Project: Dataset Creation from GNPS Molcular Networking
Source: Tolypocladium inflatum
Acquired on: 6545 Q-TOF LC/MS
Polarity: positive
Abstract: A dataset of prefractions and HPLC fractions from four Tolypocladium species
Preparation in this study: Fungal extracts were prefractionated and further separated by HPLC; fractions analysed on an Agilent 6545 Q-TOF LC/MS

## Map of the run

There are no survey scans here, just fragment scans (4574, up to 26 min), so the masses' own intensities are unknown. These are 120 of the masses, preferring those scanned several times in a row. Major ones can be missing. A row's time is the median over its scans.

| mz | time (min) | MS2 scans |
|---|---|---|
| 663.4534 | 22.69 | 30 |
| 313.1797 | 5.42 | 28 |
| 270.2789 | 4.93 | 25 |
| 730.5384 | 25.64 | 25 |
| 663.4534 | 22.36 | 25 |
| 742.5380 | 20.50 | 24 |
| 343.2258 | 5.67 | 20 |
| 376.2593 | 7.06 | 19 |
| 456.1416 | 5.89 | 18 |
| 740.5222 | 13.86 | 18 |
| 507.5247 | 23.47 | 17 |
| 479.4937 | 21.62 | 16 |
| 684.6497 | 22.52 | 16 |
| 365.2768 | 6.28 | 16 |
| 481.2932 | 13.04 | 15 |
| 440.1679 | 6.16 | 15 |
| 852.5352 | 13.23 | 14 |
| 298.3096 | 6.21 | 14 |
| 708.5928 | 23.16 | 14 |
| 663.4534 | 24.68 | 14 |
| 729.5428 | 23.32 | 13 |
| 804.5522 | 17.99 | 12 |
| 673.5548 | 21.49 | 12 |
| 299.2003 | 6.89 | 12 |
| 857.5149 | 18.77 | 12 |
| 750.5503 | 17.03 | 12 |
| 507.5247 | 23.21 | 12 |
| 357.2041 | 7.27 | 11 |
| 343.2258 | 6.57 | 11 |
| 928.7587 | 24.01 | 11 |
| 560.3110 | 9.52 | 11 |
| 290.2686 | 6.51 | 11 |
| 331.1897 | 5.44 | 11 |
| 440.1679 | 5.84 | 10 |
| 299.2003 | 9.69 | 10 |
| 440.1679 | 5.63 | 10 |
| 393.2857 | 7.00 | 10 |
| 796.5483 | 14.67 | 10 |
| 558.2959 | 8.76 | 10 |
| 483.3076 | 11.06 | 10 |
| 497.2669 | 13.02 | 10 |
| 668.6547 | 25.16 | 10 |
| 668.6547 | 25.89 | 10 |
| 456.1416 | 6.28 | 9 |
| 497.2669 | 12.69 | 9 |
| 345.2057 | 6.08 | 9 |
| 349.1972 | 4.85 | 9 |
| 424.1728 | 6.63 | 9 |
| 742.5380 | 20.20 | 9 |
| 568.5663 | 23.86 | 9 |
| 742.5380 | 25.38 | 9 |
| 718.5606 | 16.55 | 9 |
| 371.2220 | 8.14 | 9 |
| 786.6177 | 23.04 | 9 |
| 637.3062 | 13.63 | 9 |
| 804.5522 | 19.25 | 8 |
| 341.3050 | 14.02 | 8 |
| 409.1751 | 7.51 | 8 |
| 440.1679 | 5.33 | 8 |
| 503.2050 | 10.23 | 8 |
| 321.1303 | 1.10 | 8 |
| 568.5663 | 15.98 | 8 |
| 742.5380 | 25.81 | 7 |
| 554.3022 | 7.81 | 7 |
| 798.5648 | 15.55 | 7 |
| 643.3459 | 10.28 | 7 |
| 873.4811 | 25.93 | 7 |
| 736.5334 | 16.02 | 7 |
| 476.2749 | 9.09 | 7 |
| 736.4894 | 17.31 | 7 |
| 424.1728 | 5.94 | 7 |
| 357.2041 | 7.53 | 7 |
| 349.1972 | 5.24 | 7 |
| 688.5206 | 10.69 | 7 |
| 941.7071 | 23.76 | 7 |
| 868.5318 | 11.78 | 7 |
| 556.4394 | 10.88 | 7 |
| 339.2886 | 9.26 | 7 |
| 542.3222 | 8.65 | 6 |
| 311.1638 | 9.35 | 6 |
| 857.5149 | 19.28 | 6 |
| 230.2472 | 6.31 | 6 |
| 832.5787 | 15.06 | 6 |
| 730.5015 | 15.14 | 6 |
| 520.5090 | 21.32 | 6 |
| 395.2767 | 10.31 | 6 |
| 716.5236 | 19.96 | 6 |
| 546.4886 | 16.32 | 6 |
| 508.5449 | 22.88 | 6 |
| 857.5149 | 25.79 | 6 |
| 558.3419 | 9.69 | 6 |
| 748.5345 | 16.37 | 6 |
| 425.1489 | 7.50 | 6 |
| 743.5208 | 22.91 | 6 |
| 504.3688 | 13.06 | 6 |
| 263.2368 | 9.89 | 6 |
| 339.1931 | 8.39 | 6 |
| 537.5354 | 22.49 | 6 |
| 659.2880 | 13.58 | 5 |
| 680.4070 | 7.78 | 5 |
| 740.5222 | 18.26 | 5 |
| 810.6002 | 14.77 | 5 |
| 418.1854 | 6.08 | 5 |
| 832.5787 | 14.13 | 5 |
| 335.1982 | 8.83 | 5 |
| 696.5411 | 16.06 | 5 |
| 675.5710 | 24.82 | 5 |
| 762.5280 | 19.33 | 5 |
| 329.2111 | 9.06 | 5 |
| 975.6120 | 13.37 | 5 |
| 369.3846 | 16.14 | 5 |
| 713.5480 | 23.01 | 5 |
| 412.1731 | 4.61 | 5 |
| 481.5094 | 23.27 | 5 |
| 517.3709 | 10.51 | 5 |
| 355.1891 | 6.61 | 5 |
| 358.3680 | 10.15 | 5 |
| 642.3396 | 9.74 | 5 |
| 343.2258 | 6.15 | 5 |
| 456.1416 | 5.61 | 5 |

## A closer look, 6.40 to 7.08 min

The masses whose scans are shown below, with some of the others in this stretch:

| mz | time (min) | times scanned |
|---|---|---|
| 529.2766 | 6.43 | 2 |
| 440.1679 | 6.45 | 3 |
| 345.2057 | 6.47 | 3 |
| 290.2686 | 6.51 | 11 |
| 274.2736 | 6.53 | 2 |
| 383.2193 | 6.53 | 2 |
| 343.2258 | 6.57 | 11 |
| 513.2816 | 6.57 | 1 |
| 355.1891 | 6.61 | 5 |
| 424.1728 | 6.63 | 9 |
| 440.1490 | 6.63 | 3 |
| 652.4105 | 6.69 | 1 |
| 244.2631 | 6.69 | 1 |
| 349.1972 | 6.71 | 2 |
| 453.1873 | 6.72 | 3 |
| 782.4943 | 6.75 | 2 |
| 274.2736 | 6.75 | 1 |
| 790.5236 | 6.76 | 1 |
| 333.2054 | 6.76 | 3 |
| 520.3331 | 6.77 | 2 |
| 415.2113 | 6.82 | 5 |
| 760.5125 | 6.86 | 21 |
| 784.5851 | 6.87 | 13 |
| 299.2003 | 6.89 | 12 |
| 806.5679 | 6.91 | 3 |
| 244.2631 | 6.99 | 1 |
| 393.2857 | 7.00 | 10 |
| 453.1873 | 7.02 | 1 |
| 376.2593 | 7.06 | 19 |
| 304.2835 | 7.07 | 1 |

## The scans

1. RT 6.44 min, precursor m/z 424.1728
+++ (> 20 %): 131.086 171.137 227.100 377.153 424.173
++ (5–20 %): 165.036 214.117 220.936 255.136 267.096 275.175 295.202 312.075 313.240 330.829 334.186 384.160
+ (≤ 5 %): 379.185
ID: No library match. Formula: undetermined. By mass alone: 131.086 C10H11+.

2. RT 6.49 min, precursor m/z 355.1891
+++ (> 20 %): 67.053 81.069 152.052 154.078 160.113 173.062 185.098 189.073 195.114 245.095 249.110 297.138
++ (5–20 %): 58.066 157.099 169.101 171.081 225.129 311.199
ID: Tentative composition C20H28NaO4+. A better scan would help confirm this.
Peak assignments: 311.199 = C19H28NaO2+; 249.110 = C12H18NaO4+; 171.081 = C12H11O+; 169.101 = C13H13+; 154.078 = C12H10+•; 81.069 = C6H9+; 67.053 = C5H7+
Chance of each structure for C20H28O4 [M+Na]+: Marrubiin, CC1CC2OC(=O)C3(C)CCCC(C)(C23)C1(O)CCc1ccoc1: 0.10; none of these: 0.90

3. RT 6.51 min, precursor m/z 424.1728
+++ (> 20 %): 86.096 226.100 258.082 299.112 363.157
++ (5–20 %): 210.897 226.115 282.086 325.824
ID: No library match. Ranked ion formulas (unconfirmed): C17H31NO9P+, score 0.10. By mass alone: 86.096 C5H12N+. Often a marker: 86.096 (leucine or isoleucine immonium); isomers are possible.

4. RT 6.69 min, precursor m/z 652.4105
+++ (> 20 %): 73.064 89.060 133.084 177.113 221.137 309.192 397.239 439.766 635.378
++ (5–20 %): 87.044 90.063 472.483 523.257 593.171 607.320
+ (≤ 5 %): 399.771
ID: Tentative composition C28H62NO15+. This spectrum alone may not be enough to confirm it.

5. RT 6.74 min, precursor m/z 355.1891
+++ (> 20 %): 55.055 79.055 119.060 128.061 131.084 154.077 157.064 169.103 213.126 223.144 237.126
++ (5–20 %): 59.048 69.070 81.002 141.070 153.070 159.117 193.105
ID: Tentative composition C20H28NaO4+. A better scan would help confirm this.
Peak assignments: 237.126 = C15H18NaO+; 213.126 = C13H18NaO+; 159.117 = C12H15+; 157.064 = C11H9O+; 154.077 = C12H10+•; 153.070 = C12H9+; 141.070 = C11H9+; 79.055 = C6H7+; 69.070 = C5H9+; 59.048 = C3H7O+
Chance of each structure for C20H28O4 [M+Na]+: Carnosic acid, CC(C)c1cc2c(c(O)c1O)C1(C(=O)O)CCCC(C)(C)C1CC2: 0.16; none of these: 0.84

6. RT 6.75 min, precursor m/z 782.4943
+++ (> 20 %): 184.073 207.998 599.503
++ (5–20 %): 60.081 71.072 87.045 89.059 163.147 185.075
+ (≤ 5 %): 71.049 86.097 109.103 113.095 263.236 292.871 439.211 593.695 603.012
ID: Tentative composition C40H74NNaO10P+. Class: Glycerophospholipids.
Peak assignments: 207.998 = C3H8NNaO6P+; 163.147 = C12H19+; 87.045 = C4H7O2+; 86.097 = C5H12N+; 71.049 = C4H7O+; 60.081 = C3H10N+

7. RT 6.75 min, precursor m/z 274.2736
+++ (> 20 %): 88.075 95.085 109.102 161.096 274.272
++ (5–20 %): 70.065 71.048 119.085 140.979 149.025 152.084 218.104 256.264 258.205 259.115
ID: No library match. Formula: undetermined. Mass differences fit H2O to 256.264. By mass alone: 88.075 C4H10NO+, 70.065 C4H8N+. Often a marker: 70.065 (proline immonium); isomers are possible.

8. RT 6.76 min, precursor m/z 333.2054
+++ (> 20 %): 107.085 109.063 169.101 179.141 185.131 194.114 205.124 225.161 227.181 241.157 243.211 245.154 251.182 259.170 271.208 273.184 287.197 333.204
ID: Tentative composition C20H29O4+. A better scan would help confirm this.

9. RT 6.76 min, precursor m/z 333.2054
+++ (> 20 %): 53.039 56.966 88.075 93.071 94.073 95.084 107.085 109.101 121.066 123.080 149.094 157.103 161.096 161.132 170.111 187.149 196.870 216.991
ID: Tentative composition C20H29O4+. Much of the strong signal is not assigned to this ion.

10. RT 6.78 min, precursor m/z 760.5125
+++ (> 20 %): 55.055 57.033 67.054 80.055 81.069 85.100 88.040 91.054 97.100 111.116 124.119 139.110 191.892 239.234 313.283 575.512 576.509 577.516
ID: Tentative composition C40H75NO10P+.

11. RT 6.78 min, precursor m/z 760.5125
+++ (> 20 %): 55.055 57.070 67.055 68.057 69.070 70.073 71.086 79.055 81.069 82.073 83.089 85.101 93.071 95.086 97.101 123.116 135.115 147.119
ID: Tentative composition C40H75NO10P+. Class: Glycerophospholipids.
Peak assignments: 123.116 = C9H15+; 97.101 = C7H13+; 95.086 = C7H11+; 93.071 = C7H9+; 85.101 = C6H13+; 81.069 = C6H9+; 79.055 = C6H7+; 71.086 = C5H11+; 69.070 = C5H9+; 67.055 = C5H7+; 57.070 = C4H9+; 55.055 = C4H7+

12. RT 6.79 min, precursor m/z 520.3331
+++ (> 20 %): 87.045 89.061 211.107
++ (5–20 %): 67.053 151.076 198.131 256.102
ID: Tentative composition C22H50NO12+.

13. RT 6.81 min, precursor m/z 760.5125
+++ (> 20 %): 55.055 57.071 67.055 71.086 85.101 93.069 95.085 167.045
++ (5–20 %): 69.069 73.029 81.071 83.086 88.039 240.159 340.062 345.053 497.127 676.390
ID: Likely the lipid PS 34:2 (C40H74NO10P, [M+H]+).
Peak assignments: 240.159 = C13H22NO3+; 95.085 = C7H11+; 93.069 = C7H9+; 88.039 = C3H6NO2+; 85.101 = C6H13+; 83.086 = C6H11+; 81.071 = C6H9+; 73.029 = C3H5O2+; 71.086 = C5H11+; 67.055 = C5H7+; 57.071 = C4H9+; 55.055 = C4H7+

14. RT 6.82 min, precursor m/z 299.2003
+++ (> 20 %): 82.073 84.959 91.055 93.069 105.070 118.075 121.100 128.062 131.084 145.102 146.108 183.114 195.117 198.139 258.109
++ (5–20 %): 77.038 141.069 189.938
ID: Tentative composition C20H27O2+.

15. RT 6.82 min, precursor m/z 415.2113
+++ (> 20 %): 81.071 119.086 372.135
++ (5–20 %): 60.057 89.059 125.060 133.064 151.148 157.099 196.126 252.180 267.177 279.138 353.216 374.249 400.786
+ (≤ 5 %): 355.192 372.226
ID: Tentative composition C24H31O6+.
Peak assignments: 355.192 = C22H27O4+; 279.138 = C19H19O2+; 151.148 = C11H19+; 133.064 = C9H9O+; 125.060 = C7H9O2+; 119.086 = C9H11+; 81.071 = C6H9+
Chance of each structure for C24H30O6 [M+H]+: Austinoneol, C=C1C2(C)CC3=C(C)C4(C=CC(=O)OC4(C)C)CCC3(C)C1(C(=O)OC)C(=O)C2O: 0.13; none of these: 0.87

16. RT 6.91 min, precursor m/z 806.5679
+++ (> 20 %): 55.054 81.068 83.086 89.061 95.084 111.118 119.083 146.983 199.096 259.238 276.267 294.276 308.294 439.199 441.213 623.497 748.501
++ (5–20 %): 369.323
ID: Likely the lipid PC O-36:4;O (C44H82NO8P, [M+Na]+). A better scan would help confirm this.
Peak assignments: 748.501 = C41H74NaO8P+•; 294.276 = C17H37NNaO+; 276.267 = C17H35NNa+; 199.096 = C10H15O4+; 111.118 = C8H15+; 83.086 = C6H11+; 55.054 = C4H7+

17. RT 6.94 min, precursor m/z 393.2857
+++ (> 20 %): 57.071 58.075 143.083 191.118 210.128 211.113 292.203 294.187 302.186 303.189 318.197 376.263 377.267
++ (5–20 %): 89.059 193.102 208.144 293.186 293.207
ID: Tentative composition C21H37N4O3+. A better scan would help confirm this.

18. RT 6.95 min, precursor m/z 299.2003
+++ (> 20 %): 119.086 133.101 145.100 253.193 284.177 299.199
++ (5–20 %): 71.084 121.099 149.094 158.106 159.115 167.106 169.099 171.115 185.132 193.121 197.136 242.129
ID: Composition C20H27O2+; not identified further. A better scan would help confirm this.

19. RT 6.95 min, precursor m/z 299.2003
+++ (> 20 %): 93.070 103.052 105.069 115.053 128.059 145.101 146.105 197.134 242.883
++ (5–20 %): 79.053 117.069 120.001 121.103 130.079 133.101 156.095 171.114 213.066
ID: Tentative composition C20H27O2+.

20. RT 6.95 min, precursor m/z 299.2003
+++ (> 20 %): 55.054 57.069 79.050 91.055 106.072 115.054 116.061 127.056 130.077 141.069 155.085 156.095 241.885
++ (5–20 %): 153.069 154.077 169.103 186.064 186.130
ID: Composition C20H27O2+; not identified further. A better scan would help confirm this.
Peak assignments: 155.085 = C12H11+; 154.077 = C12H10+•; 153.069 = C12H9+; 141.069 = C11H9+; 130.077 = C10H10+•; 115.054 = C9H7+; 91.055 = C7H7+; 55.054 = C4H7+

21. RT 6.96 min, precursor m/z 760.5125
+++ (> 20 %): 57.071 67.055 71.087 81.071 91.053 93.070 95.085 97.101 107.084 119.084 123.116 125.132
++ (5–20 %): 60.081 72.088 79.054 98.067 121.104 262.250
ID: Tentative composition C40H75NO10P+. Class: Glycerophospholipids.
Peak assignments: 125.132 = C9H17+; 123.116 = C9H15+; 97.101 = C7H13+; 95.085 = C7H11+; 93.070 = C7H9+; 79.054 = C6H7+; 71.087 = C5H11+; 57.071 = C4H9+

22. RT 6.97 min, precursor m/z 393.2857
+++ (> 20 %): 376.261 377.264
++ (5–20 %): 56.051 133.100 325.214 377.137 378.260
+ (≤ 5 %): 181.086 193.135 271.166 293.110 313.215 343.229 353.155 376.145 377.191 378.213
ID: Tentative composition C21H37N4O3+. A better scan would help confirm this.
Peak assignments: 376.261 = C21H34N3O3+; 193.135 = C11H17N2O+; 133.100 = C10H13+

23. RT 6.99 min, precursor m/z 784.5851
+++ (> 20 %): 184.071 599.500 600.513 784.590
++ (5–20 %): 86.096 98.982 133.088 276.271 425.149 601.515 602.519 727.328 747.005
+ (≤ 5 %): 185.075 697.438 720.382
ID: Composition C44H83NO8P+; not identified further.

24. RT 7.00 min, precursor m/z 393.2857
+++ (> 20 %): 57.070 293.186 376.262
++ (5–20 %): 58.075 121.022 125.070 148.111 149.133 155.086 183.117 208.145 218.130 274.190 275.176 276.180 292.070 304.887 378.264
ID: Tentative composition C21H37N4O3+. A better scan would help confirm this.
Peak assignments: 293.186 = C16H25N2O3+; 275.176 = C16H23N2O2+; 218.130 = C12H16N3O+; 208.145 = C11H18N3O+; 183.117 = C14H15+; 155.086 = C12H11+; 149.133 = C11H17+; 148.111 = C10H14N+; 125.070 = C6H9N2O+; 57.070 = C4H9+

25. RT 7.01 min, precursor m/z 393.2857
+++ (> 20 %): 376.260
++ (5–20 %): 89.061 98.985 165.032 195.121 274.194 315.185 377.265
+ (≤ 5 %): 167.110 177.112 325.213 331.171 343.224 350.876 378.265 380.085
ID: Tentative composition C21H37N4O3+. A better scan would help confirm this.
Peak assignments: 376.260 = C21H34N3O3+

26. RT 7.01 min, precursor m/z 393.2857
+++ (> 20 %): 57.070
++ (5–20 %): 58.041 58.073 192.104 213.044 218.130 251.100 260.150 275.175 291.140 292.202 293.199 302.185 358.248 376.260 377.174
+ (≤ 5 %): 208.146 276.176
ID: Tentatively CC(C)(C)C(=O)Nc1cc(NC(=O)C(C)(C)C)cc(NC(=O)C(C)(C)C)c1 (C21H33N3O3, [M+NH4]+).
Peak assignments: 376.260 = C21H34N3O3+; 358.248 = C21H32N3O2+; 292.202 = C16H26N3O2+; 275.175 = C16H23N2O2+; 218.130 = C14H18O2+•; 57.070 = C4H9+
Chance of each structure for C21H33N3O3 [M+NH4]+: CC(C)(C)C(=O)Nc1cc(NC(=O)C(C)(C)C)cc(NC(=O)C(C)(C)C)c1: 0.66; CC(C)(C)C(=O)Nc1cccc(NC(=O)C(C)(C)C)c1NC(=O)C(C)(C)C: 0.04; none of these: 0.30

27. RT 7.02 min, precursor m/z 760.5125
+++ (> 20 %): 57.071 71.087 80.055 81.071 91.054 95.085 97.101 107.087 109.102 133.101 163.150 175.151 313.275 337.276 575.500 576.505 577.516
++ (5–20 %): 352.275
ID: C40H75NO10P+; most likely C40H74NO10P as [M+H]+. No structure assigned.
Peak assignments: 352.275 = C25H36O+•; 337.276 = C24H35N+•; 313.275 = C19H37O3+; 133.101 = C10H13+; 109.102 = C8H13+; 97.101 = C7H13+; 95.085 = C7H11+; 91.054 = C7H7+; 81.071 = C6H9+; 57.071 = C4H9+

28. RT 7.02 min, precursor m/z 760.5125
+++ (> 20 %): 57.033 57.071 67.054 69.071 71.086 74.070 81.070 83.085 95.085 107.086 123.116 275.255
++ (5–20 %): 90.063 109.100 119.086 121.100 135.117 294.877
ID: Composition C40H75NO10P+; not identified further. Class: Glycerophospholipids. A better scan would help confirm this.
Peak assignments: 135.117 = C10H15+; 121.100 = C9H13+; 119.086 = C9H11+; 107.086 = C8H11+; 95.085 = C7H11+; 83.085 = C6H11+; 81.070 = C6H9+; 71.086 = C5H11+; 67.054 = C5H7+; 57.033 = C3H5O+

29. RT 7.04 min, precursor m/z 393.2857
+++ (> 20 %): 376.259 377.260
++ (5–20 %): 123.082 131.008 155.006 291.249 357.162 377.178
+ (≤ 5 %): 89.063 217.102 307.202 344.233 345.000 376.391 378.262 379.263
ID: Tentative composition C21H37N4O3+. A better scan would help confirm this.
Peak assignments: 376.259 = C21H34N3O3+

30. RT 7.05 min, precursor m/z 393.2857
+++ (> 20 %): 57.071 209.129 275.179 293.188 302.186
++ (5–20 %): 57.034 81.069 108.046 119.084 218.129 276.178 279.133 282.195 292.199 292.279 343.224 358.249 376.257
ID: Tentatively CC(C)(C)C(=O)Nc1cc(NC(=O)C(C)(C)C)cc(NC(=O)C(C)(C)C)c1 (C21H33N3O3, [M+NH4]+).
Peak assignments: 358.249 = C21H32N3O2+; 282.195 = C15H26N2O3+•; 218.129 = C12H16N3O+; 209.129 = C11H17N2O2+; 81.069 = C6H9+; 57.071 = C4H9+; 57.034 = C3H5O+
Chance of each structure for C21H33N3O3 [M+NH4]+: CC(C)(C)C(=O)Nc1cc(NC(=O)C(C)(C)C)cc(NC(=O)C(C)(C)C)c1: 0.67; CC(C)(C)C(=O)Nc1cccc(NC(=O)C(C)(C)C)c1NC(=O)C(C)(C)C: 0.04; none of these: 0.29

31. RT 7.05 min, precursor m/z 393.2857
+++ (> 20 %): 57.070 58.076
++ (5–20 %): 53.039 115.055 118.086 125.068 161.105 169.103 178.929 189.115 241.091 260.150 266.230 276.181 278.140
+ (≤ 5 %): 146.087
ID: Tentative composition C21H37N4O3+. A better scan would help confirm this.
Peak assignments: 118.086 = C5H12NO2+; 115.055 = C9H7+; 57.070 = C4H9+; 53.039 = C4H5+

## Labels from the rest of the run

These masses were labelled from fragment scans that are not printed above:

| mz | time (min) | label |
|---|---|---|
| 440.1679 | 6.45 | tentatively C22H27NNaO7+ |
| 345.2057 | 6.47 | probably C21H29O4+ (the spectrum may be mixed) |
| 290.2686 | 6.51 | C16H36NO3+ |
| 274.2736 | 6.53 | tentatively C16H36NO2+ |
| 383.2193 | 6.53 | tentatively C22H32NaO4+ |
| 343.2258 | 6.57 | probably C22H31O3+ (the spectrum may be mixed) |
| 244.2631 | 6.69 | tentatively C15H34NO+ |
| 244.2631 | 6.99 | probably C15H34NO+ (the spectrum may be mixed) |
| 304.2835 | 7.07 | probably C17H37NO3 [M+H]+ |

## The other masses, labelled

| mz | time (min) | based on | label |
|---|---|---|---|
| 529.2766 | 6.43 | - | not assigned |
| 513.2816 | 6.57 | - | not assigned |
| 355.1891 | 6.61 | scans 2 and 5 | tentatively C20H28NaO4+ |
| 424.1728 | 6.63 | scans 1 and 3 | not assigned |
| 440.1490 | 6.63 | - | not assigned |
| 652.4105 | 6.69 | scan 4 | tentatively C28H62NO15+ |
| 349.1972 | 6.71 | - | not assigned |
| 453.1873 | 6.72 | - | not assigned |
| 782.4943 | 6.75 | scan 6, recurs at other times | tentatively C40H74NNaO10P+ (perhaps background, or a peak's tail) |
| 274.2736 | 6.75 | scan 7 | not assigned |
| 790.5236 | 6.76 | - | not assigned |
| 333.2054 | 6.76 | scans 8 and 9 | tentatively C20H29O4+ |
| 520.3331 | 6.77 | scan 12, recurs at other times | tentatively C22H50NO12+ (perhaps background, or a peak's tail) |
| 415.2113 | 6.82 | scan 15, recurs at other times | tentatively C24H31O6+ (perhaps background, or a peak's tail) |
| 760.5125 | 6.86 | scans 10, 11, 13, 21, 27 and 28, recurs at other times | likely PS 34:2, C40H74NO10P [M+H]+ (perhaps background, or a peak's tail) |
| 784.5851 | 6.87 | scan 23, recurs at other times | probably C44H83NO8P+ (perhaps background, or a peak's tail) |
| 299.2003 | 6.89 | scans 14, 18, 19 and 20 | tentatively C20H27O2+ |
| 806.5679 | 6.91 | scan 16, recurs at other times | likely PC O-36:4;O, C44H82NO8P [M+Na]+ (perhaps background, or a peak's tail) |
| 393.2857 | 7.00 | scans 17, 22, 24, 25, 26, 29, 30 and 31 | tentatively CC(C)(C)C(=O)Nc1cc(NC(=O)C(C)(C)C)cc(NC(=O)C(C)(C)C)c1, C21H33N3O3 [M+NH4]+, usually a lab contaminant |
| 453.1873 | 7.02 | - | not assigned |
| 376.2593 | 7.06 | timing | probably [M+H]+ of the molecule that gives 393.2857 (C21H33N3O3), usually a lab contaminant |

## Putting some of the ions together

- At 7.00 min, 2 masses probably come from one molecule, tentatively CC(C)(C)C(=O)Nc1cc(NC(=O)C(C)(C)C)cc(NC(=O)C(C)(C)C)c1 (C21H33N3O3), usually a lab contaminant: 393.2857 [M+NH4]+ and 376.2593 [M+H]+.